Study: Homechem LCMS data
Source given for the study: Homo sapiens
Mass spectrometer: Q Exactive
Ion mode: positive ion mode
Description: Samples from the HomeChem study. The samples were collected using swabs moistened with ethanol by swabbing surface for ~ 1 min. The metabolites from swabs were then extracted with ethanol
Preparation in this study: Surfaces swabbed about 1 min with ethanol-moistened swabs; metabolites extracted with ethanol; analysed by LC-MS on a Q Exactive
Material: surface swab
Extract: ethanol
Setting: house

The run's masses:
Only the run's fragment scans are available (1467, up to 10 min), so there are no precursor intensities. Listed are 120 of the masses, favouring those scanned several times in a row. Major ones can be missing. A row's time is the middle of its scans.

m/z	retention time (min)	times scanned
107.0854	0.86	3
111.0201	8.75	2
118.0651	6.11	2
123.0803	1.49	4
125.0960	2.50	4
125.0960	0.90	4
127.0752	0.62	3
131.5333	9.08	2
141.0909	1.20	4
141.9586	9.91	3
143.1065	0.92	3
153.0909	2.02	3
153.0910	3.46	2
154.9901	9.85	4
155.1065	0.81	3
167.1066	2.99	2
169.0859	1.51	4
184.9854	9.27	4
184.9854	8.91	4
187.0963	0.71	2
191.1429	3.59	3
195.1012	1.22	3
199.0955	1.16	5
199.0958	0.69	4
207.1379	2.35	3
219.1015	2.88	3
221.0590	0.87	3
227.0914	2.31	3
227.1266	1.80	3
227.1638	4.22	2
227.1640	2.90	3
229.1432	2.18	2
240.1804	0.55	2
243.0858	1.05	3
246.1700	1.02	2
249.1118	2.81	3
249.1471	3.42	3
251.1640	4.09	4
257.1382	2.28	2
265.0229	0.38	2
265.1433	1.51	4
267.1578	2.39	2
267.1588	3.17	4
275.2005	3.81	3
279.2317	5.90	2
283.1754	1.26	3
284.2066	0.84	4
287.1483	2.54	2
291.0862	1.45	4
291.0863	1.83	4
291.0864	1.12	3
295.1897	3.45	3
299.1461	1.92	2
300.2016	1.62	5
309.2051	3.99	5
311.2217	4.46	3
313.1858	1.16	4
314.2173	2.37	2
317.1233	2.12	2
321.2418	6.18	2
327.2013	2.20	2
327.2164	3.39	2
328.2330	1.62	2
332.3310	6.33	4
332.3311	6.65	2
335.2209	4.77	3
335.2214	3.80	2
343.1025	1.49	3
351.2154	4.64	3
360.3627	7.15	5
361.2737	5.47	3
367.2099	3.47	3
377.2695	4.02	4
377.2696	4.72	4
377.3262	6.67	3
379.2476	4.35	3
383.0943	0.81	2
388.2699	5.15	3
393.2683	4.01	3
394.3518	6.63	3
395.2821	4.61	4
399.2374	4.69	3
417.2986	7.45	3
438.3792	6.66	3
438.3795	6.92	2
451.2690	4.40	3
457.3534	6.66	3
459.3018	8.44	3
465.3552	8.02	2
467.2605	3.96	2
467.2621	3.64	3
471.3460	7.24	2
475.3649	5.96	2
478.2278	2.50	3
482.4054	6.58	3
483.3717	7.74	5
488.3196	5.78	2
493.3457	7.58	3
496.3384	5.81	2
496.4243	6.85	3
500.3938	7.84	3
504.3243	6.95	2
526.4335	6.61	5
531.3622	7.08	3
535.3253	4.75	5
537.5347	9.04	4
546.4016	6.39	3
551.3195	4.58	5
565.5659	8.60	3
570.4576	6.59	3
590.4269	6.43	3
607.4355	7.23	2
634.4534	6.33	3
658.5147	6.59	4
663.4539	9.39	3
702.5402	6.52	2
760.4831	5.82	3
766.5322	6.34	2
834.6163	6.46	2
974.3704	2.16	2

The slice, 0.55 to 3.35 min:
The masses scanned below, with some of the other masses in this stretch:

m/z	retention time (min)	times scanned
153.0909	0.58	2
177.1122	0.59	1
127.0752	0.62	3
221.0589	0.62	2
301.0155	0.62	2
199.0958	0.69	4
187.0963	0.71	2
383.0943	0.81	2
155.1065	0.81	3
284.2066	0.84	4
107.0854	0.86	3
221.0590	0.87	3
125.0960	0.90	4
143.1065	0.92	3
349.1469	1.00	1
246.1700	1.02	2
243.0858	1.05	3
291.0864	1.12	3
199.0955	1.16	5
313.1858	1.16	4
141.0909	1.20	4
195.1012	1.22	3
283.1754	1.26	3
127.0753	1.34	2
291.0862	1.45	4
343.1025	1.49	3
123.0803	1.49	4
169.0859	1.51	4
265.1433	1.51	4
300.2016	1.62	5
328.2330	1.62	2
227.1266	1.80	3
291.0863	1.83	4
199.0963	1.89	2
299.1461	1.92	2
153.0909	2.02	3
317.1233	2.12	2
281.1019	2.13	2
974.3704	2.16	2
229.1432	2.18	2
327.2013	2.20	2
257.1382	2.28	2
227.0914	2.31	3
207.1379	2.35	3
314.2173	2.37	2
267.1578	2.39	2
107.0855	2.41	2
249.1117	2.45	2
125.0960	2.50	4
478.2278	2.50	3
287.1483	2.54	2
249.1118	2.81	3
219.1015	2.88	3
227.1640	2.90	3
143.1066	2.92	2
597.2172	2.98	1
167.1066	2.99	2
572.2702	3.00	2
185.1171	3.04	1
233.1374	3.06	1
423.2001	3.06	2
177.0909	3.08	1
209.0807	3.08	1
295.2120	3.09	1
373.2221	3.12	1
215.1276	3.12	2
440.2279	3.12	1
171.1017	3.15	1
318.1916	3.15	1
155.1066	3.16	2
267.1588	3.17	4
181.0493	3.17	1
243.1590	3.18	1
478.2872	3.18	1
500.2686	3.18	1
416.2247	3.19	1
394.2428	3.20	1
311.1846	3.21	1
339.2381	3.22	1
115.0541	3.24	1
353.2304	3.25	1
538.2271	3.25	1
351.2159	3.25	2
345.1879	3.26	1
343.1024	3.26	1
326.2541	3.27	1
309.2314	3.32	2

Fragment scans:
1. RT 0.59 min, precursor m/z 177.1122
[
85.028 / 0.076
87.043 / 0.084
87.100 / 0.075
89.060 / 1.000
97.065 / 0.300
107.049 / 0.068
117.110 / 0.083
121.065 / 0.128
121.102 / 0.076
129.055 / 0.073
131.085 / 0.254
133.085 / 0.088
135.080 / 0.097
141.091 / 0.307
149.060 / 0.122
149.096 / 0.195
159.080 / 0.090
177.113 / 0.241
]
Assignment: The ion is C8H17O4+. Estimated probability 0.97.
Fragment ions: 85.028 C4H5O2+; 87.043 C4H7O2+; 89.060 C4H9O2+; 97.065 C6H9O+; 107.049 C7H7O+; 129.055 C6H9O3+; 133.085 C6H13O3+; 141.091 C8H13O2+; 177.113 C8H17O4+ (precursor)

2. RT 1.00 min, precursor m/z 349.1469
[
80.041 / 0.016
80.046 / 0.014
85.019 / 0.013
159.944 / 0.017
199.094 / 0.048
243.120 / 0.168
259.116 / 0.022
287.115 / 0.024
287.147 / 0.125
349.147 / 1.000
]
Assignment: Likely formula C13H26O9 ([M+Na]+, ion C13H26NaO9+). Estimated probability 0.93.
Chance of each structure for C13H26O9 [M+Na]+: 16% O=C(O)OCCOCCOCCOCCOCCOCCO; 84% something else
Fragment ions: 199.094 C8H16NaO4+; 243.120 C10H20NaO5+; 259.116 C10H20NaO6+; 287.147 C12H24NaO6+; 349.147 C13H26NaO9+ (precursor)

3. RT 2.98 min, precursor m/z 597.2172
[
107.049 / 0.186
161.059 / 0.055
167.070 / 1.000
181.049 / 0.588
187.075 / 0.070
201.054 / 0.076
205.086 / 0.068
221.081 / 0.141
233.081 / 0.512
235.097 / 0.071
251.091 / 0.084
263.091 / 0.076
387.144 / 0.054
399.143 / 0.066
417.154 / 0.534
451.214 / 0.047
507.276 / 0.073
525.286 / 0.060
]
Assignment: Tentatively COc1cc(C(=O)C2COC(c3cc(OC)c(OC4OC(CO)C(O)C(O)C4O)c(OC)c3)C2CO)cc(OC)c1O or a related isomer (C28H36O14, [M+H]+). Estimated probability 0.51. Class: Lignan glycosides.
Fragment ions: 107.049 C7H7O+; 161.059 C10H9O2+; 167.070 C9H11O3+; 181.049 C9H9O4+; 187.075 C12H11O2+; 201.054 C12H9O3+; 205.086 C12H13O3+; 221.081 C12H13O4+; 233.081 C13H13O4+; 235.097 C13H15O4+; 251.091 C13H15O5+; 263.091 C14H15O5+; 387.144 C21H23O7+; 399.143 C22H23O7+; 417.154 C22H25O8+

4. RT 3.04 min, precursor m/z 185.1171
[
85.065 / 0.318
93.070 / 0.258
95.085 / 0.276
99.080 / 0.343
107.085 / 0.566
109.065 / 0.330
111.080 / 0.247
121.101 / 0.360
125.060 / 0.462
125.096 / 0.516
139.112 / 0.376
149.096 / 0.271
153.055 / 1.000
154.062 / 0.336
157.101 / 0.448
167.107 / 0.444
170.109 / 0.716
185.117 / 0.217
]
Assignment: Likely formula C10H16O3 ([M+H]+, ion C10H17O3+). Estimated probability 0.80.
Fragment ions: 85.065 C5H9O+; 93.070 C7H9+; 95.085 C7H11+; 99.080 C6H11O+; 107.085 C8H11+; 109.065 C7H9O+; 111.080 C7H11O+; 125.060 C7H9O2+; 139.112 C9H15O+; 149.096 C10H13O+; 167.107 C10H15O2+; 185.117 C10H17O3+ (precursor)

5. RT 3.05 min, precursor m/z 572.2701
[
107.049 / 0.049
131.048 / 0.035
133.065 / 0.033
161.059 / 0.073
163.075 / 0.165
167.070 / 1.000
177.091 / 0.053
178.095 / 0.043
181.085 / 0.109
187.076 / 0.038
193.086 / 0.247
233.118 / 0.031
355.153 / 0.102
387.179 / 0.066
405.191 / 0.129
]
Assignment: Tentatively Ssioriside, COc1cc(CC(CO)C(COC2OCC(O)C(O)C2O)Cc2cc(OC)c(O)c(OC)c2)cc(OC)c1O or a related isomer (C27H38O12, [M+NH4]+). Estimated probability 0.69. Class: Lignan glycosides.
Fragment ions: 107.049 C7H7O+; 161.059 C10H9O2+; 163.075 C10H11O2+; 167.070 C9H11O3+; 177.091 C11H13O2+; 181.085 C10H13O3+; 193.086 C11H13O3+; 405.191 C22H29O7+

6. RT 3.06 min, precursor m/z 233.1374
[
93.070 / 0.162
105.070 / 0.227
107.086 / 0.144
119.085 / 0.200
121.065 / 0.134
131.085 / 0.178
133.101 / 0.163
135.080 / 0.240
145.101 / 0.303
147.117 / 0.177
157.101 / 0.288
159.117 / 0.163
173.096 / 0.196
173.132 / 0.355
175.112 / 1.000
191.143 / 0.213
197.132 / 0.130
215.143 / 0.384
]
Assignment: The ion is C11H21O5+. This ion alone may not settle the call.

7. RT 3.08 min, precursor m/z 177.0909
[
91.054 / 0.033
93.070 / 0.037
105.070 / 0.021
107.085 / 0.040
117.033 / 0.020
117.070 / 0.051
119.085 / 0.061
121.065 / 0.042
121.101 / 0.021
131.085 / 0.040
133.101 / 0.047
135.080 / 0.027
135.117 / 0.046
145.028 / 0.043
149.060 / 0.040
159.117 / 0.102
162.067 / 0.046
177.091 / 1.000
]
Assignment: The ion is C11H13O2+. Estimated probability 1.00.
Chance of each structure for C11H14O3 [M+H-H2O]+: 15% Methoxyeugenol, C=CCc1cc(OC)c(O)c(OC)c1; 6% Zingerone, COc1cc(CCC(C)=O)ccc1O; 79% something else
Fragment ions: 91.054 C7H7+; 93.070 C7H9+; 105.070 C8H9+; 107.085 C8H11+; 117.033 C8H5O+; 117.070 C9H9+; 119.085 C9H11+; 121.065 C8H9O+; 131.085 C10H11+; 133.101 C10H13+; 135.080 C9H11O+; 149.060 C9H9O2+; 162.067 C10H10O2+•; 177.091 C11H13O2+ (precursor)

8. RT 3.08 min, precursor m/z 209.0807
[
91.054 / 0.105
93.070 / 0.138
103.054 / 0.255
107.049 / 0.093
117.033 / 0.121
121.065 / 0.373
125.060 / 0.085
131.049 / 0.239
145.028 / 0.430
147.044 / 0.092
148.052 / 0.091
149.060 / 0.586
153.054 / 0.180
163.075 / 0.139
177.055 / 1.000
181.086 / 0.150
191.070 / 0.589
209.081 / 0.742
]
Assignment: [M+H]+ of C11H12O4; best candidate, uncertain: Sinapaldehyde, COc1cc(C=CC=O)cc(OC)c1O. Estimated probability 0.64.
Chance of each structure for C11H12O4 [M+H]+: 64% Sinapaldehyde, COc1cc(C=CC=O)cc(OC)c1O; 5% 6,8-dimethoxy-2H-chromen-7-ol, COc1cc2c(c(OC)c1O)OCC=C2; 3% C=CCC1=CC(=O)C(OC)=C(OC)C1=O (in silico); 28% something else
Fragment ions: 91.054 C7H7+; 93.070 C7H9+; 103.054 C8H7+; 107.049 C7H7O+; 117.033 C8H5O+; 121.065 C8H9O+; 125.060 C7H9O2+; 131.049 C9H7O+; 145.028 C9H5O2+; 147.044 C9H7O2+; 149.060 C9H9O2+; 153.054 C8H9O3+; 163.075 C10H11O2+; 177.055 C10H9O3+; 181.086 C10H13O3+; 191.070 C11H11O3+; 209.081 C11H13O4+ (precursor)

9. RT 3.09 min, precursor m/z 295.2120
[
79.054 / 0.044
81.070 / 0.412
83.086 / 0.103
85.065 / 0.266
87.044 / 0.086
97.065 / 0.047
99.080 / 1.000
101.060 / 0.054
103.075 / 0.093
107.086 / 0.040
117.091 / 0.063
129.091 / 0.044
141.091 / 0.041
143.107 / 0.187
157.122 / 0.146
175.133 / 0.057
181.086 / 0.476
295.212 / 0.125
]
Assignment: Low-mass fragments fit 117.091 C6H13O2+, 103.075 C5H11O2+, 87.044 C4H7O2+, 85.065 C5H9O+, 83.086 C6H11+, 81.070 C6H9+.

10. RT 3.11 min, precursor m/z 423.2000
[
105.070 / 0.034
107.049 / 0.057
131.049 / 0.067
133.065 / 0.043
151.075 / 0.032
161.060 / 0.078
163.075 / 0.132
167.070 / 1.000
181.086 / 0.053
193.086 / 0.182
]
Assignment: [M+H]+ of C22H30O8; best candidate, uncertain: 5,5'-Dimethoxysecoisolariciresinol, COc1cc(CC(CO)C(CO)Cc2cc(OC)c(O)c(OC)c2)cc(OC)c1O. Estimated probability 0.56. Class: Dibenzylbutane lignans.
Chance of each structure for C22H30O8 [M+H]+: 56% 5,5'-Dimethoxysecoisolariciresinol, COc1cc(CC(CO)C(CO)Cc2cc(OC)c(O)c(OC)c2)cc(OC)c1O; 4% COc1cc(CC(O)C(O)CC(O)CCc2cc(OC)c(O)c(OC)c2)ccc1O; 40% something else
Fragment ions: 107.049 C7H7O+; 131.049 C9H7O+; 133.065 C9H9O+; 161.060 C10H9O2+; 163.075 C10H11O2+; 167.070 C9H11O3+; 181.086 C10H13O3+; 193.086 C11H13O3+

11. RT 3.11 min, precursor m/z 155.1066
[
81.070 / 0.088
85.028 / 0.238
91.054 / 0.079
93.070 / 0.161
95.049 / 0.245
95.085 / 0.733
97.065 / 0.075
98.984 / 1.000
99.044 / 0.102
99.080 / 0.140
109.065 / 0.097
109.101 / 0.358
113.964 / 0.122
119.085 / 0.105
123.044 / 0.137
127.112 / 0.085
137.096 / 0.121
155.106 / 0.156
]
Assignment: Likely formula C9H14O2 ([M+H]+, ion C9H15O2+). Estimated probability 0.84.
Fragment ions: 81.070 C6H9+; 85.028 C4H5O2+; 91.054 C7H7+; 93.070 C7H9+; 95.049 C6H7O+; 95.085 C7H11+; 97.065 C6H9O+; 99.044 C5H7O2+; 99.080 C6H11O+; 109.065 C7H9O+; 109.101 C8H13+; 119.085 C9H11+; 127.112 C8H15O+; 137.096 C9H13O+; 155.106 C9H15O2+ (precursor)

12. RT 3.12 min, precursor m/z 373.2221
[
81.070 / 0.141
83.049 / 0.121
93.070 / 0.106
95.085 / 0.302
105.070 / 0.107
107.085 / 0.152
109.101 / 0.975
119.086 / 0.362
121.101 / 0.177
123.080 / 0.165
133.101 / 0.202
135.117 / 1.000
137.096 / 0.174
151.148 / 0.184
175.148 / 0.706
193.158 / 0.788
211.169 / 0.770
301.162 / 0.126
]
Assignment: Likely formula C19H32O7 ([M+H]+, ion C19H33O7+). Estimated probability 0.96. Class: Fatty Acyls.
Chance of each structure for C19H32O7 [M+H]+: 12% CC1=CC(=O)CC(C)(C)C1CCC(C)OC1OC(CO)C(O)C(O)C1O; 88% something else
Fragment ions: 81.070 C6H9+; 83.049 C5H7O+; 93.070 C7H9+; 95.085 C7H11+; 105.070 C8H9+; 107.085 C8H11+; 109.101 C8H13+; 119.086 C9H11+; 123.080 C8H11O+; 133.101 C10H13+; 135.117 C10H15+; 137.096 C9H13O+; 151.148 C11H19+; 175.148 C13H19+; 193.158 C13H21O+; 211.169 C13H23O2+

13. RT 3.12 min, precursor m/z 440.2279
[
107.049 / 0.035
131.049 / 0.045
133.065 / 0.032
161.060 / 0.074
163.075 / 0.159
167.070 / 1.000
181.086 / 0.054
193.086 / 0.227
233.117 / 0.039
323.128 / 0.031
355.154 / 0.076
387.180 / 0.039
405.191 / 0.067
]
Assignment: Comes out with scan 10, and the two masses fit one molecule, C22H30O8, as [M+H]+ there and [M+NH4]+ here. [M+NH4]+ of C22H30O8; best candidate, uncertain: 5,5'-Dimethoxysecoisolariciresinol, COc1cc(CC(CO)C(CO)Cc2cc(OC)c(O)c(OC)c2)cc(OC)c1O. Estimated probability 0.54.
Chance of each structure for C22H30O8 [M+NH4]+: 54% 5,5'-Dimethoxysecoisolariciresinol, COc1cc(CC(CO)C(CO)Cc2cc(OC)c(O)c(OC)c2)cc(OC)c1O; 46% something else
Fragment ions: 131.049 C9H7O+; 161.060 C10H9O2+; 163.075 C10H11O2+; 167.070 C9H11O3+; 181.086 C10H13O3+; 193.086 C11H13O3+; 355.154 C21H23O5+; 405.191 C22H29O7+

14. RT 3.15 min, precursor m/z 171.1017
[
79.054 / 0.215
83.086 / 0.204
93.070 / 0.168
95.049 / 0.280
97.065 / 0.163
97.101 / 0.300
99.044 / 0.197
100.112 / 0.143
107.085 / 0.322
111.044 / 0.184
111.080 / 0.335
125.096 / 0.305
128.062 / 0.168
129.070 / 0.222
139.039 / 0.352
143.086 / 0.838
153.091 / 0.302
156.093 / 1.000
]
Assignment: Likely formula C9H14O3 ([M+H]+, ion C9H15O3+). Estimated probability 0.86.
Fragment ions: 79.054 C6H7+; 83.086 C6H11+; 93.070 C7H9+; 95.049 C6H7O+; 97.065 C6H9O+; 97.101 C7H13+; 99.044 C5H7O2+; 107.085 C8H11+; 111.044 C6H7O2+; 111.080 C7H11O+; 153.091 C9H13O2+

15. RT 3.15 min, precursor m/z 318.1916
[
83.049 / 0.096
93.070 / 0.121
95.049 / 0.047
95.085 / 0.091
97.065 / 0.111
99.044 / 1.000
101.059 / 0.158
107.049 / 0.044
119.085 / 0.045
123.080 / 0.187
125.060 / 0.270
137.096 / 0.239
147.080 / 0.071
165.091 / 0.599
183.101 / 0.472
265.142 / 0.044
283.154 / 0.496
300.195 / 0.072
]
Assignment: Mass differences fit H2O + NH3 to 283.154. Tentative formulas, best first: C15H28NO6+, score 0.55. If C15H28NO6+: fragment formulas: 283.154 C15H23O5+, 183.101 C10H15O3+, 165.091 C10H13O2+, 147.080 C10H11O+, 137.096 C9H13O+, 125.060 C7H9O2+, 123.080 C8H11O+, 119.085 C9H11+, 107.049 C7H7O+, 101.059 C5H9O2+, 99.044 C5H7O2+, 97.065 C6H9O+, 95.085 C7H11+, 95.049 C6H7O+, 93.070 C7H9+, 83.049 C5H7O+.

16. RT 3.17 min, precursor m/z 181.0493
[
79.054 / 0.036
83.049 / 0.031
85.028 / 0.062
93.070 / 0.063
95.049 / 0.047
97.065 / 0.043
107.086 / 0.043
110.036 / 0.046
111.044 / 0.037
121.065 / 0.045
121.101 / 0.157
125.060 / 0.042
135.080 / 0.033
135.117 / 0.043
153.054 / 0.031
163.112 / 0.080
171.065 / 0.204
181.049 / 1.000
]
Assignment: The ion is C9H9O4+.

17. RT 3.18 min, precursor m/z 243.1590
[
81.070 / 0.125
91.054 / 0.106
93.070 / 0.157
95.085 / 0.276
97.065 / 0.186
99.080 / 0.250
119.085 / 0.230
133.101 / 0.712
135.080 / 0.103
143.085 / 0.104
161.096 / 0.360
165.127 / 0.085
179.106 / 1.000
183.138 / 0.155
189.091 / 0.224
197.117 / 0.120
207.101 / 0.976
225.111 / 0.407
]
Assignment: Likely formula C13H22O4 ([M+H]+, ion C13H23O4+). Estimated probability 0.81.
Fragment ions: 81.070 C6H9+; 91.054 C7H7+; 93.070 C7H9+; 95.085 C7H11+; 97.065 C6H9O+; 99.080 C6H11O+; 119.085 C9H11+; 133.101 C10H13+; 143.085 C11H11+; 161.096 C11H13O+; 165.127 C11H17O+; 179.106 C11H15O2+; 183.138 C11H19O2+; 197.117 C11H17O3+

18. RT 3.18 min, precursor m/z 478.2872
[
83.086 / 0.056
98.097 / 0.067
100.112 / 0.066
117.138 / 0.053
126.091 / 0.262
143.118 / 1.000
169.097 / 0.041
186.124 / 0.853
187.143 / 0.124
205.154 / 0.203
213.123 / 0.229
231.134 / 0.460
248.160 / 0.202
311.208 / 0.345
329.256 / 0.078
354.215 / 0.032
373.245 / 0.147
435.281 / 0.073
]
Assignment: Likely formula C20H39N5O8 ([M+H]+, ion C20H40N5O8+). Estimated probability 0.73.
Fragment ions: 83.086 C6H11+; 98.097 C6H12N+; 100.112 C6H14N+; 117.138 C6H17N2+; 126.091 C7H12NO+; 143.118 C7H15N2O+; 169.097 C8H13N2O2+; 186.124 C8H16N3O2+; 187.143 C9H19N2O2+; 205.154 C9H21N2O3+; 213.123 C10H17N2O3+; 231.134 C10H19N2O4+; 248.160 C10H22N3O4+; 311.208 C15H27N4O3+; 373.245 C17H33N4O5+; 435.281 C19H39N4O7+

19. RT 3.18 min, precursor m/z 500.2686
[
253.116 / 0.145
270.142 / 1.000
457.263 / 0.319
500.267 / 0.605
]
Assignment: Appears at about the same time as scan 18, and the two masses fit one molecule, C20H39N5O8, as [M+H]+ there and [M+Na]+ here. So this ion is probably C20H39N5NaO8+.
Fragment ions: 253.116 C10H18N2NaO4+; 270.142 C10H21N3NaO4+; 457.263 C19H38N4NaO7+; 500.267 C20H39N5NaO8+ (precursor)

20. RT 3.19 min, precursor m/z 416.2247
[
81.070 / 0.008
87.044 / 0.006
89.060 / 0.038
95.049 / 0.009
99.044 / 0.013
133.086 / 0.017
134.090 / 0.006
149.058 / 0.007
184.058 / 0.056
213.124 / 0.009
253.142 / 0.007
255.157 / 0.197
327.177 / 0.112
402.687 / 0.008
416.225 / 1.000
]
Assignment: Low-mass fragments fit 133.086 C6H13O3+, 99.044 C5H7O2+, 89.060 C4H9O2+. Tentative formulas, best first: C18H35NNaO8+, score 0.46.

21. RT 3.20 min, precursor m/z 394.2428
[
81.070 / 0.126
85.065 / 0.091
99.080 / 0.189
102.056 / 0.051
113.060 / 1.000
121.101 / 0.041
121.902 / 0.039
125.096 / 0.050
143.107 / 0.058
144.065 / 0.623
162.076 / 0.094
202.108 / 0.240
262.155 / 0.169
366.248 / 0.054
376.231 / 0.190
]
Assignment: Tentative composition C18H36NO8+. This ion alone may not settle the call. Estimated probability 0.66.
Fragment ions: 81.070 C6H9+; 85.065 C5H9O+; 99.080 C6H11O+; 102.056 C4H8NO2+; 113.060 C6H9O2+; 143.107 C8H15O2+; 144.065 C6H10NO3+; 162.076 C6H12NO4+; 202.108 C9H16NO4+; 366.248 C17H36NO7+

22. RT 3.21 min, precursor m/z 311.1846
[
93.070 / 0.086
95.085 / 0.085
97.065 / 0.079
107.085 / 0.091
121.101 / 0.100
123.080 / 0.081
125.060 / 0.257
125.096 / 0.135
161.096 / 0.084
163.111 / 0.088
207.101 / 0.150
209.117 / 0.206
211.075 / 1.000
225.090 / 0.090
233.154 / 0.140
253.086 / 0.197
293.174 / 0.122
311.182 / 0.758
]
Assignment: Likely calcium adduct ion: CaC11H31N2O5+. Estimated probability 0.59.

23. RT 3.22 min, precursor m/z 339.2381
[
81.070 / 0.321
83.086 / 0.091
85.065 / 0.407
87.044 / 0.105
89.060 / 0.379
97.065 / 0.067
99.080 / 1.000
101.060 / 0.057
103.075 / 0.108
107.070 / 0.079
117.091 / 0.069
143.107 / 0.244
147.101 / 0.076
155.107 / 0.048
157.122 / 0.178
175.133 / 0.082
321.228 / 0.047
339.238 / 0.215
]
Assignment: Likely formula C16H34O7 ([M+H]+, ion C16H35O7+). A better scan would help confirm this. Estimated probability 0.83.
Fragment ions: 81.070 C6H9+; 83.086 C6H11+; 85.065 C5H9O+; 87.044 C4H7O2+; 89.060 C4H9O2+; 97.065 C6H9O+; 99.080 C6H11O+; 101.060 C5H9O2+; 103.075 C5H11O2+; 107.070 C4H11O3+; 117.091 C6H13O2+; 143.107 C8H15O2+; 147.101 C7H15O3+; 155.107 C9H15O2+; 157.122 C9H17O2+; 175.133 C9H19O3+; 321.228 C16H33O6+; 339.238 C16H35O7+ (precursor)

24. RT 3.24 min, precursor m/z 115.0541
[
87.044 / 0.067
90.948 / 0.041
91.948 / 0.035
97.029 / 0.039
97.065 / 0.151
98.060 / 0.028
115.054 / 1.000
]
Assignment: Tentative composition C9H7+. This ion alone may not settle the call.

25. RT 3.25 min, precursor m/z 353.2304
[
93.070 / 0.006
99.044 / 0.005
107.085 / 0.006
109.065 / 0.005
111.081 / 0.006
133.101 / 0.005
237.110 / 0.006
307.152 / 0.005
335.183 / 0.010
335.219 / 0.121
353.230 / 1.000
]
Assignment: Tentatively the lipid FA 18:1;O3 (C18H34O5, [M+Na]+). Estimated probability 0.57.
Fragment ions: 93.070 C7H9+; 99.044 C5H7O2+; 107.085 C8H11+; 109.065 C7H9O+; 111.081 C7H11O+; 133.101 C10H13+; 237.110 C11H18NaO4+; 335.219 C18H32NaO4+; 353.230 C18H34NaO5+ (precursor)

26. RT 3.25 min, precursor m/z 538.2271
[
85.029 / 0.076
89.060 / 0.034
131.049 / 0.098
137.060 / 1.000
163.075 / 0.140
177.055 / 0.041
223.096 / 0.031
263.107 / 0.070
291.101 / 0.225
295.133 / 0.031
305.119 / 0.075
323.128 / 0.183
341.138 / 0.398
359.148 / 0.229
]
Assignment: Tentatively Matairesinoside, COc1cc(CC2COC(=O)C2Cc2ccc(OC3OC(CO)C(O)C(O)C3O)c(OC)c2)ccc1O or a related isomer (C26H32O11, [M+NH4]+). Estimated probability 0.52. Class: Lignan glycosides.
Fragment ions: 85.029 C4H5O2+; 131.049 C9H7O+; 137.060 C8H9O2+; 163.075 C10H11O2+; 177.055 C10H9O3+; 263.107 C18H15O2+; 291.101 C19H15O3+; 341.138 C20H21O5+; 359.148 C20H23O6+

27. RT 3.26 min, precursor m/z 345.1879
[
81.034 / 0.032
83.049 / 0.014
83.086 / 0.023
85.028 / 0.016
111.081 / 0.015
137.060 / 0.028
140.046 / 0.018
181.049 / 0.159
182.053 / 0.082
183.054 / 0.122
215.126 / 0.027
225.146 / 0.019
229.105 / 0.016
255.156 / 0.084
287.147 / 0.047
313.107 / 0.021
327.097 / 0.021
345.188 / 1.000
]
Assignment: Tentative composition C15H30NaO7+. This spectrum alone may not be enough to confirm it.

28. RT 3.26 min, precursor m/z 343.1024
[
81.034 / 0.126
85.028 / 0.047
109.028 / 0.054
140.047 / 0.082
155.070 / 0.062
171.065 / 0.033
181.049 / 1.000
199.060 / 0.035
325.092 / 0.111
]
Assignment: Tentatively COc1cc(C(=O)OCC2OC(O)C(O)C(O)C2O)cc(OC)c1O or a related isomer (C15H20O10, [M+H-H2O]+). Estimated probability 0.59. Class: Tannins.
Fragment ions: 81.034 C5H5O+; 85.028 C4H5O2+; 109.028 C6H5O2+; 155.070 C8H11O3+; 181.049 C9H9O4+; 325.092 C15H17O8+

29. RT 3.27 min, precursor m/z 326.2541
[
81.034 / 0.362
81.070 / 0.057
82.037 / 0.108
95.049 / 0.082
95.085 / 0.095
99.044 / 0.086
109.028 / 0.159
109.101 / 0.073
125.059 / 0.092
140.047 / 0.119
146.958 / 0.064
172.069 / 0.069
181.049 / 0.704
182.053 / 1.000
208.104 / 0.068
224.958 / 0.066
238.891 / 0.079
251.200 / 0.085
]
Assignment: Low-mass fragments fit 125.059 C7H9O2+, 109.101 C8H13+, 109.028 C6H5O2+, 99.044 C5H7O2+, 95.085 C7H11+, 95.049 C6H7O+, 81.070 C6H9+, 81.034 C5H5O+.

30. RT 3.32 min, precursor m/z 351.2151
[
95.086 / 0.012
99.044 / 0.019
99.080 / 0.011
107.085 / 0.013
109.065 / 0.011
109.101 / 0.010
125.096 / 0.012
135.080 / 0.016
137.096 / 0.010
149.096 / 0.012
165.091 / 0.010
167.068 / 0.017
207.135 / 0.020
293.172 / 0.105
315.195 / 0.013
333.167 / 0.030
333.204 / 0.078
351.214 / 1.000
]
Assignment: Likely formula C18H32O5 ([M+Na]+, ion C18H32NaO5+). A better scan would help confirm this. Estimated probability 0.90.
Fragment ions: 95.086 C7H11+; 99.044 C5H7O2+; 99.080 C6H11O+; 107.085 C8H11+; 109.065 C7H9O+; 109.101 C8H13+; 135.080 C9H11O+; 137.096 C9H13O+; 149.096 C10H13O+; 165.091 C10H13O2+; 167.068 C7H12NaO3+; 207.135 C11H20NaO2+; 293.172 C15H26NaO4+; 333.204 C18H30NaO4+; 351.214 C18H32NaO5+ (precursor)

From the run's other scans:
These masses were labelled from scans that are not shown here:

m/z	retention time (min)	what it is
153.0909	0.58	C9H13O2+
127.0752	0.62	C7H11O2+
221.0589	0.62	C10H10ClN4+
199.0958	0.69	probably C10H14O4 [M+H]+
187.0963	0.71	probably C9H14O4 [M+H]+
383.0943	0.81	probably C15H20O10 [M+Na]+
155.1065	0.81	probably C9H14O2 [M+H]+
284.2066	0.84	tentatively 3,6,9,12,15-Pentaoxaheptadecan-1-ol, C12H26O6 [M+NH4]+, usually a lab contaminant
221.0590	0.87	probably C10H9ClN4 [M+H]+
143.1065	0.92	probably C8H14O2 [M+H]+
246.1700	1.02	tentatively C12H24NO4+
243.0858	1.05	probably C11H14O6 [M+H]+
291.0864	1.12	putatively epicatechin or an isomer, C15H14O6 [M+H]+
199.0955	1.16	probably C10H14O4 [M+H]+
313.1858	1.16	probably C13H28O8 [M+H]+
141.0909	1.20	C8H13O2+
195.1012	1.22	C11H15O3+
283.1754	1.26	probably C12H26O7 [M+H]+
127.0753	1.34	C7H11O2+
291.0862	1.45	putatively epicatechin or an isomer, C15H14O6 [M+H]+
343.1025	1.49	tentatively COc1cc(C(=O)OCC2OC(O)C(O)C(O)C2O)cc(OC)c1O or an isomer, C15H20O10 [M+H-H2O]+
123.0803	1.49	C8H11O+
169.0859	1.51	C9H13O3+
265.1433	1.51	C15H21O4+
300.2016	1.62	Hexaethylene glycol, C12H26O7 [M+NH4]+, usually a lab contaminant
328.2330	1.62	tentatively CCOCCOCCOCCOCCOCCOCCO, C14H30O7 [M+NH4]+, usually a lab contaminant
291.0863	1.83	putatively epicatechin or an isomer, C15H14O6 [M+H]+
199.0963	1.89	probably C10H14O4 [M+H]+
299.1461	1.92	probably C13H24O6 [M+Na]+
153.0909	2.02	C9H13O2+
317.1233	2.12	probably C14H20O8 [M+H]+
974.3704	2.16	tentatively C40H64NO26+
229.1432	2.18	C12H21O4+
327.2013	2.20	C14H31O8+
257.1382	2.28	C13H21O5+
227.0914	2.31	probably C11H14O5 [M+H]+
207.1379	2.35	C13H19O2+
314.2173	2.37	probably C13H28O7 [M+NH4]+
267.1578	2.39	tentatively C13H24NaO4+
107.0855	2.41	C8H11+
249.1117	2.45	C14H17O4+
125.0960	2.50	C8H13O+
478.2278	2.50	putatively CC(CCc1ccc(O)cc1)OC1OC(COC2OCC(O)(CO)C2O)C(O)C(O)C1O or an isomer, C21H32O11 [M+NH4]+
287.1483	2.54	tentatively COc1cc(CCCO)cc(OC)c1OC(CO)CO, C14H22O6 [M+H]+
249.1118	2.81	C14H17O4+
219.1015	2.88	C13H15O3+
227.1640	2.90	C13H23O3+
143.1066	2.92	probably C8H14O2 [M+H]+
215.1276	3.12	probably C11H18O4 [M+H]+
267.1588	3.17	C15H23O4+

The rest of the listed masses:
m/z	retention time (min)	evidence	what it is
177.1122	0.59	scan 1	C8H17O4+
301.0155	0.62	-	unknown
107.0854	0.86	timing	probably [M+H-2H2O]+ of the molecule that gives 143.1065 (C8H14O2)
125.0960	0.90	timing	probably [M+H-H2O]+ of the molecule that gives 143.1065 (C8H14O2)
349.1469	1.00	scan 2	probably C13H26O9 [M+Na]+
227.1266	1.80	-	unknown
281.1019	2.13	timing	probably [M+H-2H2O]+ of the molecule that gives 317.1233 (C14H20O8)
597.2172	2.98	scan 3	tentatively COc1cc(C(=O)C2COC(c3cc(OC)c(OC4OC(CO)C(O)C(O)C4O)c(OC)c3)C2CO)cc(OC)c1O or an isomer, C28H36O14 [M+H]+
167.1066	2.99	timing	probably [M+H-H2O]+ of the molecule that gives 185.1171 (C10H16O3)
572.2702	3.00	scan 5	tentatively Ssioriside or an isomer, C27H38O12 [M+NH4]+
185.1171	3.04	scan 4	probably C10H16O3 [M+H]+
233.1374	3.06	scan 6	probably C11H21O5+
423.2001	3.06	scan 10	tentatively 5,5'-Dimethoxysecoisolariciresinol, C22H30O8 [M+H]+
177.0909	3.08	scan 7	C11H13O2+
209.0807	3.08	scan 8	tentatively Sinapaldehyde, C11H12O4 [M+H]+
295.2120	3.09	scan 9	unknown
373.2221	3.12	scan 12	probably C19H32O7 [M+H]+
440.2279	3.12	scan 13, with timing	probably [M+NH4]+ of the molecule that gives 423.2001 (tentatively 5,5'-Dimethoxysecoisolariciresinol)
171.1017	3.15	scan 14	probably C9H14O3 [M+H]+
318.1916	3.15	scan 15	unknown
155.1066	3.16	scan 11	probably C9H14O2 [M+H]+
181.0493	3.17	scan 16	probably C9H9O4+
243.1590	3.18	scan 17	probably C13H22O4 [M+H]+
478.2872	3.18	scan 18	probably C20H39N5O8 [M+H]+
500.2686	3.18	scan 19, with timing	probably [M+Na]+ of the molecule that gives 478.2872 (C20H39N5O8)
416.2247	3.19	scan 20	unknown
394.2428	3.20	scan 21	tentatively C18H36NO8+
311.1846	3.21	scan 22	probably a calcium adduct ion
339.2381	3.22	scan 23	probably C16H34O7 [M+H]+
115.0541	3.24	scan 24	tentatively C9H7+
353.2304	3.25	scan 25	tentatively FA 18:1;O3, C18H34O5 [M+Na]+
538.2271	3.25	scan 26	tentatively Matairesinoside or an isomer, C26H32O11 [M+NH4]+
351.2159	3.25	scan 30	probably C18H32O5 [M+Na]+
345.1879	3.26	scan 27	tentatively C15H30NaO7+
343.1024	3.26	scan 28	tentatively COc1cc(C(=O)OCC2OC(O)C(O)C(O)C2O)cc(OC)c1O or an isomer, C15H20O10 [M+H-H2O]+
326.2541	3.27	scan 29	unknown
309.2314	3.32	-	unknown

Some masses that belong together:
- At 0.92 min, 3 masses probably come from one molecule, C8H14O2: 143.1065 [M+H]+, 125.0960 [M+H-H2O]+ and 107.0854 [M+H-2H2O]+.
- At 2.12 min, 2 masses probably come from one molecule, C14H20O8: 317.1233 [M+H]+ and 281.1019 [M+H-2H2O]+.
- At 3.04 min, 2 masses probably come from one molecule, C10H16O3: 185.1171 [M+H]+ and 167.1066 [M+H-H2O]+.
- At 3.06 min, 2 masses probably come from one molecule, tentatively 5,5'-Dimethoxysecoisolariciresinol (C22H30O8): 423.2001 [M+H]+ and 440.2279 [M+NH4]+.
- At 3.18 min, 2 masses probably come from one molecule, C20H39N5O8: 478.2872 [M+H]+ and 500.2686 [M+Na]+.